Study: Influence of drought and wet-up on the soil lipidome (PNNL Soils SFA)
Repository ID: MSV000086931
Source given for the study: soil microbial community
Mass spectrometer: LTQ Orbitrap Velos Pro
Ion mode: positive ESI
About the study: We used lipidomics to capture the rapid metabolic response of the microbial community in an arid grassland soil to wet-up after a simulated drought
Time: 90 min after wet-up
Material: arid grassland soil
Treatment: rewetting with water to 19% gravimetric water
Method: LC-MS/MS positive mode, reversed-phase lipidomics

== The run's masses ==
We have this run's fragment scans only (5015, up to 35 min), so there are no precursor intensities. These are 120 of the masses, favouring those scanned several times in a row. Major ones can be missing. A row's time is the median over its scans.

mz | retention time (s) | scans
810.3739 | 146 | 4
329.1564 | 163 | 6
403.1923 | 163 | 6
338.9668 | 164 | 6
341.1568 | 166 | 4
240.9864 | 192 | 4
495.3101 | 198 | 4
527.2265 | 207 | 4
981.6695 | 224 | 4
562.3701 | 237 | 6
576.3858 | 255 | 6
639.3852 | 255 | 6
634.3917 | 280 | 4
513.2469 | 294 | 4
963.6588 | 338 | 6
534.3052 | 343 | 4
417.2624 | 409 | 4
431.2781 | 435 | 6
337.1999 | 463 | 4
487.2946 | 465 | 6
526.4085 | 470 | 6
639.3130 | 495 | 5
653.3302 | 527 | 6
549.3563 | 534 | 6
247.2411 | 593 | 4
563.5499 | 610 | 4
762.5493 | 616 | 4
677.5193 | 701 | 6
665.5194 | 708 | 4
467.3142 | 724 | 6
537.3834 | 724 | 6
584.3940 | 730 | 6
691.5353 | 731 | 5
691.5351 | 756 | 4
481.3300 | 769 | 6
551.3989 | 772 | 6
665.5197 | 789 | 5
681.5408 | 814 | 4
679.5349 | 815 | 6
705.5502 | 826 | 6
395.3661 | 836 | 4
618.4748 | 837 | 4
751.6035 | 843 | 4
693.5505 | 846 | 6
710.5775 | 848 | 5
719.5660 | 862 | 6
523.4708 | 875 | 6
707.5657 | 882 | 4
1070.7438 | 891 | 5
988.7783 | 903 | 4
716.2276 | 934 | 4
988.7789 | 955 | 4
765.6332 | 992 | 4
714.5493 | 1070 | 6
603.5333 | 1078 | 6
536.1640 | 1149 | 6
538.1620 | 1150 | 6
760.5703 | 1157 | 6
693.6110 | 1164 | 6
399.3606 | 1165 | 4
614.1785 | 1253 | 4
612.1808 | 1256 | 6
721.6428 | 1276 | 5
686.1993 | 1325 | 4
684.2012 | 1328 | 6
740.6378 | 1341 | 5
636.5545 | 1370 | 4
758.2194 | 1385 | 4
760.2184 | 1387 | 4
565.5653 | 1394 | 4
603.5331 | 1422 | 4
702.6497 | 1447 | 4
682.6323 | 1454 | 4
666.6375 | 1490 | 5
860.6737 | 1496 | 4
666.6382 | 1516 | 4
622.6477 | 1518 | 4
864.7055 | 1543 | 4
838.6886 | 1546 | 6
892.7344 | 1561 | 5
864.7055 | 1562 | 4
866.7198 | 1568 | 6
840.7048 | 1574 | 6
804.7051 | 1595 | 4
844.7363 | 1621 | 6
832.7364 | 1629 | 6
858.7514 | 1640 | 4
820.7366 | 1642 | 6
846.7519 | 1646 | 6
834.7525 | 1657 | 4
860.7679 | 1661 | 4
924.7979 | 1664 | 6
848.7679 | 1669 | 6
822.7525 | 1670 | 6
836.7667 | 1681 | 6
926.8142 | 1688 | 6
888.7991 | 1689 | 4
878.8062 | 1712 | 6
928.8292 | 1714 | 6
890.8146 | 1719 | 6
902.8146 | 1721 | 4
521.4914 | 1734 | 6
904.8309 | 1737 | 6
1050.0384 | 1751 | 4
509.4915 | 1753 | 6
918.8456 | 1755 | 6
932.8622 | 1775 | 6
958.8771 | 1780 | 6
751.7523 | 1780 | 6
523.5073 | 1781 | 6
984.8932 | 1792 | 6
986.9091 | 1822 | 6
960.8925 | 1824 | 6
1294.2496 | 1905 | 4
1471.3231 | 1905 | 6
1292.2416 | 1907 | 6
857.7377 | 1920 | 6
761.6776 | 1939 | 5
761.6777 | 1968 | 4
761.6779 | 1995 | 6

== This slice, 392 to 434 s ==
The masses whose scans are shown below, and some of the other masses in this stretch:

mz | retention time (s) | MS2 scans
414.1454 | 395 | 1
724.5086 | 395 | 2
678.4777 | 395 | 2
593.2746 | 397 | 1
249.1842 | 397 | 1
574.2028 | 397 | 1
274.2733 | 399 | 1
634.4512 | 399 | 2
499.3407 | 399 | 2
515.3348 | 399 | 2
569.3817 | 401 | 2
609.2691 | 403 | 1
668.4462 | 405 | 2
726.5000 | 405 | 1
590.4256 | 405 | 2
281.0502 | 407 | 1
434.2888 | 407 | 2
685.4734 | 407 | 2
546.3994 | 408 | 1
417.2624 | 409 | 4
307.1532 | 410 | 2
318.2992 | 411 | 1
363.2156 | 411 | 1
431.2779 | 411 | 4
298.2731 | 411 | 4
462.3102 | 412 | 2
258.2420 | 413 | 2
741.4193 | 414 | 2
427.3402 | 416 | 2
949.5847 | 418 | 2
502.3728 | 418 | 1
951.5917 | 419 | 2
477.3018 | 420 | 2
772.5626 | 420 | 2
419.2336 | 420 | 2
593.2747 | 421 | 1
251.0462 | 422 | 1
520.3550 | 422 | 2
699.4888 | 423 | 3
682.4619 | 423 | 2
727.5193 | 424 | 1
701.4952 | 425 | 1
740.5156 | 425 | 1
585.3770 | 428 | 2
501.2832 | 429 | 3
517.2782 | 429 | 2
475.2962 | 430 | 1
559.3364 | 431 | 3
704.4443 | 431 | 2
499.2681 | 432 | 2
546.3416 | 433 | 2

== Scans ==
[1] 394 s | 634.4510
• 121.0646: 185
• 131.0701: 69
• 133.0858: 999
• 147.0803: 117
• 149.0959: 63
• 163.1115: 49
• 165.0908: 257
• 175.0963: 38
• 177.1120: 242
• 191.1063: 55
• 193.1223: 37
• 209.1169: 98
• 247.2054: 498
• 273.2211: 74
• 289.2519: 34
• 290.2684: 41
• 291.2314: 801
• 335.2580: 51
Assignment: [M+NH4]+ of C33H60O10; best candidate, uncertain: Nonoxynol-9, CCCCCCCCCc1ccc(OCCOCCOCCOCCOCCOCCOCCOCCOCCO)cc1. Likely class: Phenol ethers.
Structure candidates for C33H60O10 [M+NH4]+, most likely first: 0.52 Nonoxynol-9, CCCCCCCCCc1ccc(OCCOCCOCCOCCOCCOCCOCCOCCOCCO)cc1; 0.07 CCC(C)CCC(CC)c1ccc(OCCOCCOCCOCCOCCOCCOCCOCCOCCO)cc1; 0.06 CCC(C)CC(C)(CC)c1ccc(OCCOCCOCCOCCOCCOCCOCCOCCOCCO)cc1; 0.05 CCCCCCC(C)(C)c1ccc(OCCOCCOCCOCCOCCOCCOCCOCCOCCO)cc1; 0.30 not listed
Annotated peaks: 121.0646 C8H9O+; 131.0701 C6H11O3+; 133.0858 C6H13O3+; 147.0803 C10H11O+; 149.0959 C10H13O+; 163.1115 C11H15O+; 165.0908 C10H13O2+; 177.1120 C8H17O4+; 191.1063 C12H15O2+; 209.1169 C12H17O3+; 247.2054 C17H27O+; 273.2211 C19H29O+; 290.2684 C16H36NO3+; 291.2314 C19H31O2+; 335.2580 C21H35O3+

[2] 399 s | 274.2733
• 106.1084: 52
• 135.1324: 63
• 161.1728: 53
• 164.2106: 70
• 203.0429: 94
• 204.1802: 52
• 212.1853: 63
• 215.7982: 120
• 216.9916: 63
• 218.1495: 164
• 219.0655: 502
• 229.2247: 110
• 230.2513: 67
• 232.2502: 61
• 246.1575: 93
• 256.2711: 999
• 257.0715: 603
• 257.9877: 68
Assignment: Tentative composition C16H36NO2+. Much of the strong signal is not assigned to this ion.

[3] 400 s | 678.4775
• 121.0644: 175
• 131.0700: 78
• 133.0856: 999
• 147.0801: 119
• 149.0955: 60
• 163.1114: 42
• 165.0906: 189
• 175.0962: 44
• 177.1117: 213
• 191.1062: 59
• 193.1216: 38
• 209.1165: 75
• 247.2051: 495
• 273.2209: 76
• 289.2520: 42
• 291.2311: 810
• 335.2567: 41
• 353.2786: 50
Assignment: [M+NH4]+ of C35H64O11; a weak lead is CCCCCCCCCc1ccc(OCCOCCOCCOCCOCCOCCOCCOCCOCCOCCO)cc1 or something close to it.
Structure candidates for C35H64O11 [M+NH4]+, most likely first: 0.34 CCCCCCCCCc1ccc(OCCOCCOCCOCCOCCOCCOCCOCCOCCOCCO)cc1; 0.06 CC(C)CC(C)CC(C)c1ccc(OCCOCCOCCOCCOCCOCCOCCOCCOCCOCCO)cc1; 0.06 CCC(C)CCC(CC)c1ccc(OCCOCCOCCOCCOCCOCCOCCOCCOCCOCCO)cc1; 0.04 CCCCCCC(C)(C)c1ccc(OCCOCCOCCOCCOCCOCCOCCOCCOCCOCCO)cc1; 0.03 CC(C)CCCCCCc1ccc(OCCOCCOCCOCCOCCOCCOCCOCCOCCOCCO)cc1; 0.47 not listed
Annotated peaks: 121.0644 C8H9O+; 131.0700 C6H11O3+; 133.0856 C6H13O3+; 147.0801 C10H11O+; 149.0955 C10H13O+; 163.1114 C11H15O+; 165.0906 C10H13O2+; 175.0962 C8H15O4+; 177.1117 C8H17O4+; 191.1062 C12H15O2+; 209.1165 C12H17O3+; 247.2051 C17H27O+; 273.2209 C19H29O+; 289.2520 C20H33O+; 291.2311 C19H31O2+; 335.2567 C21H35O3+

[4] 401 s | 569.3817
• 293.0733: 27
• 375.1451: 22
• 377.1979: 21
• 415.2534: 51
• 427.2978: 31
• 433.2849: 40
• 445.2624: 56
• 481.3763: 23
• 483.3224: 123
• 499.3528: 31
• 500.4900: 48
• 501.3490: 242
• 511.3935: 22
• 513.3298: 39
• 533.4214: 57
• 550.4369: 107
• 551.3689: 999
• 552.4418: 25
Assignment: Tentative composition C35H53O6+.

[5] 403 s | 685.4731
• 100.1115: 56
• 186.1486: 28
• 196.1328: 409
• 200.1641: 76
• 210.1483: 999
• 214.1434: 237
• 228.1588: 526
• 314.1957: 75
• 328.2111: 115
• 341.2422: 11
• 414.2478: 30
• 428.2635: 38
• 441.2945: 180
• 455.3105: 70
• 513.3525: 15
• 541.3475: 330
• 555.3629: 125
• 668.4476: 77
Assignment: Ion C35H65N4O9+, likely [M+NH4]+ of C35H61N3O9; structure open.
Structure candidates for C35H61N3O9 [M+NH4]+, most likely first: 0.10 Enniatin A1, CCC(C)C1C(=O)OC(C(C)C)C(=O)N(C)C(C(C)CC)C(=O)OC(C(C)C)C(=O)N(C)C(C(C)C)C(=O)OC(C(C)C)C(=O)N1C; 0.03 CCC(C)C1C(=O)OC(C(C)C)C(=O)N(C)C(CC(C)C)C(=O)OC(C(C)C)C(=O)N(C)C(C(C)C)C(=O)OC(C(C)C)C(=O)N1C; 0.87 not listed
Annotated peaks: 100.1115 C6H14N+; 196.1328 C11H18NO2+; 200.1641 C11H22NO2+; 210.1483 C12H20NO2+; 214.1434 C11H20NO3+; 228.1588 C12H22NO3+; 314.1957 C16H28NO5+; 328.2111 C17H30NO5+; 441.2945 C23H41N2O6+; 455.3105 C24H43N2O6+; 541.3475 C28H49N2O8+ loss of C7H16N2O; 555.3629 C29H51N2O8+ loss of C6H14N2O; 668.4476 C35H62N3O9+ loss of NH3

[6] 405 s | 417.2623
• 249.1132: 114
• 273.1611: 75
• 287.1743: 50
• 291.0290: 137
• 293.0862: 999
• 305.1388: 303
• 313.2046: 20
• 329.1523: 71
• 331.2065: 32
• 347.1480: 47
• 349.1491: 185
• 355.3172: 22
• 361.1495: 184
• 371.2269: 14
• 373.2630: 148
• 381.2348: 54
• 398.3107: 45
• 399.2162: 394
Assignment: Ion formula C25H37O5+; adduct and structure open. A better scan would help confirm this. Much of the strong signal is not assigned to this ion.

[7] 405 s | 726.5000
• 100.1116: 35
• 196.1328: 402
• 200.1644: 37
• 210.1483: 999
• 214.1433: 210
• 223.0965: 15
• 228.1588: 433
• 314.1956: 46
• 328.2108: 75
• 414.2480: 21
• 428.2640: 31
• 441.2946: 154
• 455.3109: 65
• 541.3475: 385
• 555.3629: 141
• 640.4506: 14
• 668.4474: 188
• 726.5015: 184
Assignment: Tentative composition C37H68N5O9+. This ion alone may not settle the call.
Annotated peaks: 196.1328 C11H18NO2+; 210.1483 C12H20NO2+; 214.1433 C11H20NO3+; 228.1588 C12H22NO3+; 328.2108 C17H30NO5+; 441.2946 C23H41N2O6+; 455.3109 C24H43N2O6+; 541.3475 C28H49N2O8+ loss of C9H19N3O; 555.3629 C29H51N2O8+ loss of C8H17N3O; 668.4474 C35H62N3O9+ loss of C2H6N2; 726.5015 precursor

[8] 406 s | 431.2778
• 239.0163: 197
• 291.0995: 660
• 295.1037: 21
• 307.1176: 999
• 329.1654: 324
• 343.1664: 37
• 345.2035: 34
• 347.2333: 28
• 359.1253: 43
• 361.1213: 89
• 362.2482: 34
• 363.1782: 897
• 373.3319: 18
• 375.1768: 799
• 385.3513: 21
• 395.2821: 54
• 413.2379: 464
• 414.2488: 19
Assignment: Ion formula C26H39O5+; adduct and structure open. A better scan would help confirm this. Much of the strong signal is not assigned to this ion.

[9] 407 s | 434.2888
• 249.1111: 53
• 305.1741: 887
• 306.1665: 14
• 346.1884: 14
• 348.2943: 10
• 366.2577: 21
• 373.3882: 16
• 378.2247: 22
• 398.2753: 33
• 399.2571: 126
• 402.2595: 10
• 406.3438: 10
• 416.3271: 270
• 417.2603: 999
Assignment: Tentative composition C25H40NO5+. A better scan would help confirm this.

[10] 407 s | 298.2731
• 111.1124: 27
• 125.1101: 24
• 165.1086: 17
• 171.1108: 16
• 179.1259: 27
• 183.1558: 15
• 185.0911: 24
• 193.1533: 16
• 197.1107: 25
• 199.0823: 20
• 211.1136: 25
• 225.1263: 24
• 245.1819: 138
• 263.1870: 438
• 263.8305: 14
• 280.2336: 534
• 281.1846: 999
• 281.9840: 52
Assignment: Ion formula C18H36NO2+; adduct and structure open. A better scan would help confirm this. Much of the strong signal is not assigned to this ion.

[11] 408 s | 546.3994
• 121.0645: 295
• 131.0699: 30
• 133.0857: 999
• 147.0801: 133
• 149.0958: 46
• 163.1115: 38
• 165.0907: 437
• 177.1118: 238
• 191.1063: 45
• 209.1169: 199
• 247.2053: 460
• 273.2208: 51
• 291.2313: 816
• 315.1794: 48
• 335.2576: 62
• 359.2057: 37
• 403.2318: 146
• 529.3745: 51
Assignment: [M+NH4]+ of C29H52O8; a weak lead is CCCCCCCCCc1ccc(OCCOCCOCCOCCOCCOCCOCCO)cc1 or something close to it.
Structure candidates for C29H52O8 [M+NH4]+, most likely first: 0.21 CCCCCCCCCc1ccc(OCCOCCOCCOCCOCCOCCOCCO)cc1; 0.17 CCCCCCC(C)(C)c1ccc(OCCOCCOCCOCCOCCOCCOCCO)cc1; 0.62 not listed
Annotated peaks: 121.0645 C8H9O+; 147.0801 C10H11O+; 149.0958 C10H13O+; 165.0907 C10H13O2+; 191.1063 C12H15O2+; 209.1169 C12H17O3+; 247.2053 C17H27O+; 273.2208 C19H29O+; 291.2313 C19H31O2+; 315.1794 C16H27O6+; 403.2318 C20H35O8+ loss of C9H21N

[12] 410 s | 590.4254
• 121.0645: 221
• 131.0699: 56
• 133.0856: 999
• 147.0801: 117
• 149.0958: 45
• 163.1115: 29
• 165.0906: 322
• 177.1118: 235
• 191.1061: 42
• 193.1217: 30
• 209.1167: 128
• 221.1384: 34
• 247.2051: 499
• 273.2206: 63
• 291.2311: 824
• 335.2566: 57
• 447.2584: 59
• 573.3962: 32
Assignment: [M+NH4]+ of C31H56O9; a weak lead is CCCCCCCCCc1ccc(OCCOCCOCCOCCOCCOCCOCCOCCO)cc1 or something close to it.
Structure candidates for C31H56O9 [M+NH4]+, most likely first: 0.32 CCCCCCCCCc1ccc(OCCOCCOCCOCCOCCOCCOCCOCCO)cc1; 0.06 CCCCCCC(C)(C)c1ccc(OCCOCCOCCOCCOCCOCCOCCOCCO)cc1; 0.04 CCC(C)CCC(CC)c1ccc(OCCOCCOCCOCCOCCOCCOCCOCCO)cc1; 0.04 CCCCC(CCCC)c1ccc(OCCOCCOCCOCCOCCOCCOCCOCCO)cc1; 0.03 CCCCCC(C)(CC)c1ccc(OCCOCCOCCOCCOCCOCCOCCOCCO)cc1; 0.51 not listed
Annotated peaks: 121.0645 C8H9O+; 131.0699 C6H11O3+; 147.0801 C10H11O+; 149.0958 C10H13O+; 165.0906 C10H13O2+; 191.1061 C12H15O2+; 209.1167 C12H17O3+; 247.2051 C17H27O+; 273.2206 C19H29O+; 291.2311 C19H31O2+; 447.2584 C22H39O9+ loss of C9H21N

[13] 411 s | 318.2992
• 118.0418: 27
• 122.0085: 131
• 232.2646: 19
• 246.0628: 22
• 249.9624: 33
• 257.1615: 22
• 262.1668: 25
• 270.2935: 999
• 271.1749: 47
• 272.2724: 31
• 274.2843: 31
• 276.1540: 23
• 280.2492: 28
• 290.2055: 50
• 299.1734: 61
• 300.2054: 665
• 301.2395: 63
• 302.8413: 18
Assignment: Tentative composition C18H40NO3+.

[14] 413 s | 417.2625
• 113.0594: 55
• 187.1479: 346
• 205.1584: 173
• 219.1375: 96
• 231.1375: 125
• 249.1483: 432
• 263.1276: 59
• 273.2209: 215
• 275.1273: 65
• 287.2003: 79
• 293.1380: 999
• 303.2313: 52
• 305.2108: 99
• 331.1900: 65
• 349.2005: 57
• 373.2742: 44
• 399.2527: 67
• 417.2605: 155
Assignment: Ion formula C25H37O5+; adduct and structure open.
Annotated peaks: 113.0594 C6H9O2+; 187.1479 C14H19+; 205.1584 C14H21O+; 219.1375 C14H19O2+ loss of C11H18O3; 231.1375 C15H19O2+ loss of C10H18O3; 249.1483 C15H21O3+ loss of C10H16O2; 263.1276 C15H19O4+ loss of C10H18O; 273.2209 C19H29O+ loss of C6H8O4; 275.1273 C16H19O4+ loss of C9H18O; 287.2003 C19H27O2+ loss of C6H10O3; 293.1380 C16H21O5+ loss of C9H16; 303.2313 C20H31O2+ loss of C5H6O3; 305.2108 C19H29O3+ loss of C6H8O2; 331.1900 C20H27O4+ loss of C5H10O; 349.2005 C20H29O5+ loss of C5H8; 373.2742 C24H37O3+ loss of CO2; 399.2527 C25H35O4+ loss of H2O; 417.2605 precursor

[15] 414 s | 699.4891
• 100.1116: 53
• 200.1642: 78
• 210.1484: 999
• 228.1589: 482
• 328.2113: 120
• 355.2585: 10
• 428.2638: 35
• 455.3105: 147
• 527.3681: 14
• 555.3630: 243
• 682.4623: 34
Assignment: [M+NH4]+ of Enniatin A (C36H63N3O9); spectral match. N1(C)C(=O)C(C(C)C)OC(=O)C(C(C)CC)N(C)C(=O)C(C(C)C)OC(=O)C(C(C)CC)N(C)C(=O)C(C(C)C)OC(=O)C1C(C)CC Isomers are not excluded.
Annotated peaks: 100.1116 C6H14N+; 200.1642 C11H22NO2+; 210.1484 C12H20NO2+; 228.1589 C12H22NO3+; 328.2113 C17H30NO5+; 428.2638 C22H38NO7+; 455.3105 C24H43N2O6+; 555.3630 C29H51N2O8+ loss of C7H16N2O; 682.4623 C36H64N3O9+ loss of NH3

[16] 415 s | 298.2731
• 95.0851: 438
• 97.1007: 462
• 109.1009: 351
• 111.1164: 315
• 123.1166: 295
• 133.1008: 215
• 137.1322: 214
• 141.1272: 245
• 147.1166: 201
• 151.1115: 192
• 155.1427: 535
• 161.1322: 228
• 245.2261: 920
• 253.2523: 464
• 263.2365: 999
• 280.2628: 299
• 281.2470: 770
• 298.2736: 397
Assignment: Ion formula C18H36NO2+; adduct and structure open. Likely class: Fatty Acyls.
Annotated peaks: 95.0851 C7H11+; 97.1007 C7H13+; 109.1009 C8H13+ loss of C10H23NO2; 111.1164 C8H15+ loss of C10H21NO2; 123.1166 C9H15+ loss of C9H21NO2; 133.1008 C10H13+; 137.1322 C10H17+ loss of C8H19NO2; 141.1272 C9H17O+ loss of C9H19NO; 147.1166 C11H15+; 151.1115 C10H15O+; 155.1427 C10H19O+ loss of C8H17NO; 161.1322 C12H17+; 245.2261 C18H29+ loss of 2 H2O + NH3; 253.2523 C17H33O+ loss of CH3NO; 263.2365 C18H31O+ loss of H2O + NH3; 280.2628 C18H34NO+ loss of H2O; 281.2470 C18H33O2+ loss of NH3; 298.2736 precursor

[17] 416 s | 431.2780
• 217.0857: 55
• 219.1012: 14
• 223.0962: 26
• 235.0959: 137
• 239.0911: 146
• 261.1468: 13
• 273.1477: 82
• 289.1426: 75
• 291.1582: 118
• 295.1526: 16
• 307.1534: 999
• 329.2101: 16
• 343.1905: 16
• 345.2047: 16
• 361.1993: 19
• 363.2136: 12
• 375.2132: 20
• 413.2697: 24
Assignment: Ion formula C26H39O5+; adduct and structure open.
Annotated peaks: 217.0857 C13H13O3+; 235.0959 C13H15O4+ loss of C13H24O; 239.0911 C12H15O5+ loss of C14H24; 273.1477 C17H21O3+ loss of C9H18O2; 289.1426 C17H21O4+ loss of C9H18O; 291.1582 C17H23O4+ loss of C9H16O; 307.1534 C17H23O5+ loss of C9H16

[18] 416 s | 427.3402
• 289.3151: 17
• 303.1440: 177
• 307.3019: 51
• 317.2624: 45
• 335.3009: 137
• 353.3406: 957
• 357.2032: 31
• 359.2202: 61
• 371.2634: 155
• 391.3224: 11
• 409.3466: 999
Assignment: Tentative composition C25H47O5+. A better scan would help confirm this. Much of the strong signal is not assigned to this ion.

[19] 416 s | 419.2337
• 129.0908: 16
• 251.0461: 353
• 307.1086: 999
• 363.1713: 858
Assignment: [M+H]+ of C24H35O4P; a weak lead is CC(C)(C)c1ccc(OP(=O)(O)Oc2ccccc2C(C)(C)C)c(C(C)(C)C)c1 or something close to it.
Structure candidates for C24H35O4P [M+H]+, most likely first: 0.22 CC(C)(C)c1ccc(OP(=O)(O)Oc2ccccc2C(C)(C)C)c(C(C)(C)C)c1; 0.05 CC(C)(C)c1ccc(OP(=O)(O)Oc2ccc(C(C)(C)C)cc2C(C)(C)C)cc1 (in silico); 0.73 not listed
Annotated peaks: 251.0461 C12H12O4P+ loss of C12H24; 307.1086 C16H20O4P+ loss of C8H16; 363.1713 C20H28O4P+ loss of C4H8

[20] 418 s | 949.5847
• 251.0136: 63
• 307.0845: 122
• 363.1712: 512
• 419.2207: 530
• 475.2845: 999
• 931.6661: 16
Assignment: Tentative composition C56H87O8P2+. A better scan would help confirm this.
Structure candidates for C28H43O4P [2M+H]+, most likely first: 0.29 bis(2,4-ditert-butylphenyl) hydrogen phosphate, CC(C)(C)c1ccc(OP(=O)(O)Oc2ccc(C(C)(C)C)cc2C(C)(C)C)c(C(C)(C)C)c1; 0.03 bis(2,6-ditert-butylphenyl) hydrogen phosphate, CC(C)(C)c1cccc(C(C)(C)C)c1OP(=O)(O)Oc1c(C(C)(C)C)cccc1C(C)(C)C; 0.68 not listed
Annotated peaks: 307.0845 C12H21O5P2+; 363.1712 C20H28O4P+; 419.2207 C27H31O4+; 475.2845 C31H39O4+

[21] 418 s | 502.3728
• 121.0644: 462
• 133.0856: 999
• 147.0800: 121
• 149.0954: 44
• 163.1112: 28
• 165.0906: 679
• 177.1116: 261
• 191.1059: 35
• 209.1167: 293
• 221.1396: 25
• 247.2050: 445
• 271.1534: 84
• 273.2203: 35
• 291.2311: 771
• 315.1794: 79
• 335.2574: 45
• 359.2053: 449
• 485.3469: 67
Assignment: [M+NH4]+ of C27H48O7; a weak lead is CCCCCCCCCc1ccc(OCCOCCOCCOCCOCCOCCO)cc1 or something close to it.
Structure candidates for C27H48O7 [M+NH4]+, most likely first: 0.37 CCCCCCCCCc1ccc(OCCOCCOCCOCCOCCOCCO)cc1; 0.29 CCCCCCC(C)(C)c1ccc(OCCOCCOCCOCCOCCOCCO)cc1; 0.04 CCC(C)CCC(CC)c1ccc(OCCOCCOCCOCCOCCOCCO)cc1; 0.30 not listed
Annotated peaks: 121.0644 C8H9O+; 147.0800 C10H11O+; 149.0954 C10H13O+; 165.0906 C10H13O2+; 209.1167 C12H17O3+; 247.2050 C17H27O+; 271.1534 C14H23O5+; 315.1794 C16H27O6+ loss of C11H25NO; 359.2053 C18H31O7+ loss of C9H21N; 485.3469 C27H49O7+ loss of NH3

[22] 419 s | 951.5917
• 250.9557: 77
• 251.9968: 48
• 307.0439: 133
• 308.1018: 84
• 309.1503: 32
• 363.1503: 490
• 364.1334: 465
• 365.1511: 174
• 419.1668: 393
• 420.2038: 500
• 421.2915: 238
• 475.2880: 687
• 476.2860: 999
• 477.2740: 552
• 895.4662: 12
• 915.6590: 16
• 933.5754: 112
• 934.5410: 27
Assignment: Tentative composition C56H87O8P2+. What was isolated is the M+2 isotope of that ion.

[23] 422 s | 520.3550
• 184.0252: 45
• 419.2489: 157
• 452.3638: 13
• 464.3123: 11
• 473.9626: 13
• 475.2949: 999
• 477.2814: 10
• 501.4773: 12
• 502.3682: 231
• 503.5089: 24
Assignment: [M+NH4]+ of C30H47O4P; best candidate, uncertain: bis(2,4-ditert-butylphenyl) ethyl phosphate, CCOP(=O)(Oc1ccc(C(C)(C)C)cc1C(C)(C)C)Oc1ccc(C(C)(C)C)cc1C(C)(C)C. A better scan would help confirm this.
Structure candidates for C30H47O4P [M+NH4]+, most likely first: 0.58 bis(2,4-ditert-butylphenyl) ethyl phosphate, CCOP(=O)(Oc1ccc(C(C)(C)C)cc1C(C)(C)C)Oc1ccc(C(C)(C)C)cc1C(C)(C)C; 0.42 not listed
Annotated peaks: 475.2949 C28H44O4P+ loss of C2H7N

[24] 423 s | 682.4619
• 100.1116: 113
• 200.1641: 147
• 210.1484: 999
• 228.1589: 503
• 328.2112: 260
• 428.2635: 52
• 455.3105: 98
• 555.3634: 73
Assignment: Appears at about the same time as scan 15, and together they fit one molecule, C36H63N3O9, as [M+NH4]+ there and [M+H]+ here. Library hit: Enniatin A; C36H63N3O9; [M+H]+; CCC(C)C1C(=O)OC(C(C)C)C(=O)N(C)C(C(C)CC)C(=O)OC(C(C)C)C(=O)N(C)C(C(C)CC)C(=O)OC(C(C)C)C(=O)N1C. No standard was run, so an isomer is possible.
Annotated peaks: 100.1116 C6H14N+; 200.1641 C11H22NO2+; 210.1484 C12H20NO2+; 228.1589 C12H22NO3+; 328.2112 C17H30NO5+; 428.2635 C22H38NO7+; 455.3105 C24H43N2O6+; 555.3634 C29H51N2O8+ loss of C7H13NO

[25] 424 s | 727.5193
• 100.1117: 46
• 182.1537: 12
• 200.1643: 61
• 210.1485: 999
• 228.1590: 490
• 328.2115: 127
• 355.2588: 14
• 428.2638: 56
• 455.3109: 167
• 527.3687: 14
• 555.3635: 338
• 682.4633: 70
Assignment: Tentative composition C38H71N4O9+.
Annotated peaks: 100.1117 C6H14N+; 200.1643 C11H22NO2+; 210.1485 C12H20NO2+; 228.1590 C12H22NO3+; 328.2115 C17H30NO5+; 428.2638 C22H38NO7+; 455.3109 C24H43N2O6+; 555.3635 C29H51N2O8+ loss of C9H20N2O; 682.4633 C36H64N3O9+ loss of C2H7N

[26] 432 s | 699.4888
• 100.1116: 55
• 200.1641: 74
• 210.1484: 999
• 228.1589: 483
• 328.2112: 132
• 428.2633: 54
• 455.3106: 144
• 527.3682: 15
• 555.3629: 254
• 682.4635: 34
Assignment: Enniatin A, C36H63N3O9, [M+NH4]+, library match (level 2). SMILES CCC(C)C1C(=O)OC(C(C)C)C(=O)N(C)C(C(C)CC)C(=O)OC(C(C)C)C(=O)N(C)C(C(C)CC)C(=O)OC(C(C)C)C(=O)N1C No standard was run, so an isomer is possible.
Annotated peaks: 100.1116 C6H14N+; 200.1641 C11H22NO2+; 210.1484 C12H20NO2+; 228.1589 C12H22NO3+; 328.2112 C17H30NO5+; 428.2633 C22H38NO7+; 455.3106 C24H43N2O6+; 555.3629 C29H51N2O8+ loss of C7H16N2O; 682.4635 C36H64N3O9+ loss of NH3

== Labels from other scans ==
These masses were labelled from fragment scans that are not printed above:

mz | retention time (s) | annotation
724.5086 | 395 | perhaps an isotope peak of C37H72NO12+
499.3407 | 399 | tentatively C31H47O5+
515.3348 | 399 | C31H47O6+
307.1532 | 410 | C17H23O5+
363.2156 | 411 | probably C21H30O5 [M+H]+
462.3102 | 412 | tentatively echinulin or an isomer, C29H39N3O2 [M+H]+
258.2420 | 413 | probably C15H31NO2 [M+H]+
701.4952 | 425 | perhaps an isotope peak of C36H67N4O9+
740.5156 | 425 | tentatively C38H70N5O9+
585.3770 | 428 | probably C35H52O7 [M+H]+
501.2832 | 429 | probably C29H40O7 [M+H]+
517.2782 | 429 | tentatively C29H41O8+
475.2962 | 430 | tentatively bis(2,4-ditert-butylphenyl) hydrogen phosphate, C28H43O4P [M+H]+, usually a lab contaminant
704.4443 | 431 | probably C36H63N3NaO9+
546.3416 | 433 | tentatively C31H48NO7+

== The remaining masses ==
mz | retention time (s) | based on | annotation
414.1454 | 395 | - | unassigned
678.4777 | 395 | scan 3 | tentatively CCCCCCCCCc1ccc(OCCOCCOCCOCCOCCOCCOCCOCCOCCOCCO)cc1 or an isomer, C35H64O11 [M+NH4]+, usually a lab contaminant
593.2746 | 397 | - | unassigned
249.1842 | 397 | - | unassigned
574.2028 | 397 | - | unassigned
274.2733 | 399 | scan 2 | tentatively C16H36NO2+ (the spectrum may be mixed)
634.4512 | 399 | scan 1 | tentatively Nonoxynol-9, C33H60O10 [M+NH4]+, usually a lab contaminant
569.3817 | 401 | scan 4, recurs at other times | tentatively C35H53O6+ (perhaps background, or a peak's tail)
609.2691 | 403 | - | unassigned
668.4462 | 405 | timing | probably [M+H]+ of the molecule that gives 685.4734 (C35H61N3O9)
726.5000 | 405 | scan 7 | tentatively C37H68N5O9+
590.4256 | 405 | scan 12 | tentatively CCCCCCCCCc1ccc(OCCOCCOCCOCCOCCOCCOCCOCCO)cc1 or an isomer, C31H56O9 [M+NH4]+, usually a lab contaminant
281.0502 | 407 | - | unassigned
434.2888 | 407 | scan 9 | tentatively C25H40NO5+
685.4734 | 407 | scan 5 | probably C35H61N3O9 [M+NH4]+
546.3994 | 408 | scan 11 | tentatively CCCCCCCCCc1ccc(OCCOCCOCCOCCOCCOCCOCCO)cc1 or an isomer, C29H52O8 [M+NH4]+, usually a lab contaminant
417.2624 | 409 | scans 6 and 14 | probably C25H37O5+ (the spectrum may be mixed)
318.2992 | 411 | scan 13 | tentatively C18H40NO3+
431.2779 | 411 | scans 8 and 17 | probably C26H39O5+ (the spectrum may be mixed)
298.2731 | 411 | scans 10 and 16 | probably C18H36NO2+ (the spectrum may be mixed)
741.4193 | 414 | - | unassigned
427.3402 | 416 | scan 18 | tentatively C25H47O5+ (the spectrum may be mixed)
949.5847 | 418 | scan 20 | tentatively C56H87O8P2+
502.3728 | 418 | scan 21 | tentatively CCCCCCCCCc1ccc(OCCOCCOCCOCCOCCOCCO)cc1 or an isomer, C27H48O7 [M+NH4]+, usually a lab contaminant
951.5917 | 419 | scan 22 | perhaps an isotope peak of C56H87O8P2+
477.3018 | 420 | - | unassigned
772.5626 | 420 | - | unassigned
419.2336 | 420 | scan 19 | tentatively CC(C)(C)c1ccc(OP(=O)(O)Oc2ccccc2C(C)(C)C)c(C(C)(C)C)c1 or an isomer, C24H35O4P [M+H]+, usually a lab contaminant
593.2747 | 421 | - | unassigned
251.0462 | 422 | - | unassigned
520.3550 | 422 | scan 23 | tentatively bis(2,4-ditert-butylphenyl) ethyl phosphate, C30H47O4P [M+NH4]+, usually a lab contaminant
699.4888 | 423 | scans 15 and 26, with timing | probably [M+NH4]+ of the molecule that gives 682.4619 (putatively Enniatin A or an isomer)
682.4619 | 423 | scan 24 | putatively Enniatin A or an isomer, C36H63N3O9 [M+H]+
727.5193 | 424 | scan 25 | tentatively C38H71N4O9+
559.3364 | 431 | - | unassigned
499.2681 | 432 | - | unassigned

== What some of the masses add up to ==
- At 407 s, 2 masses probably come from one molecule, C35H61N3O9: 685.4734 [M+NH4]+ and 668.4462 [M+H]+.
- At 423 s, 2 masses probably come from one molecule, putatively Enniatin A or an isomer (C36H63N3O9): 682.4619 [M+H]+ and 699.4888 [M+NH4]+.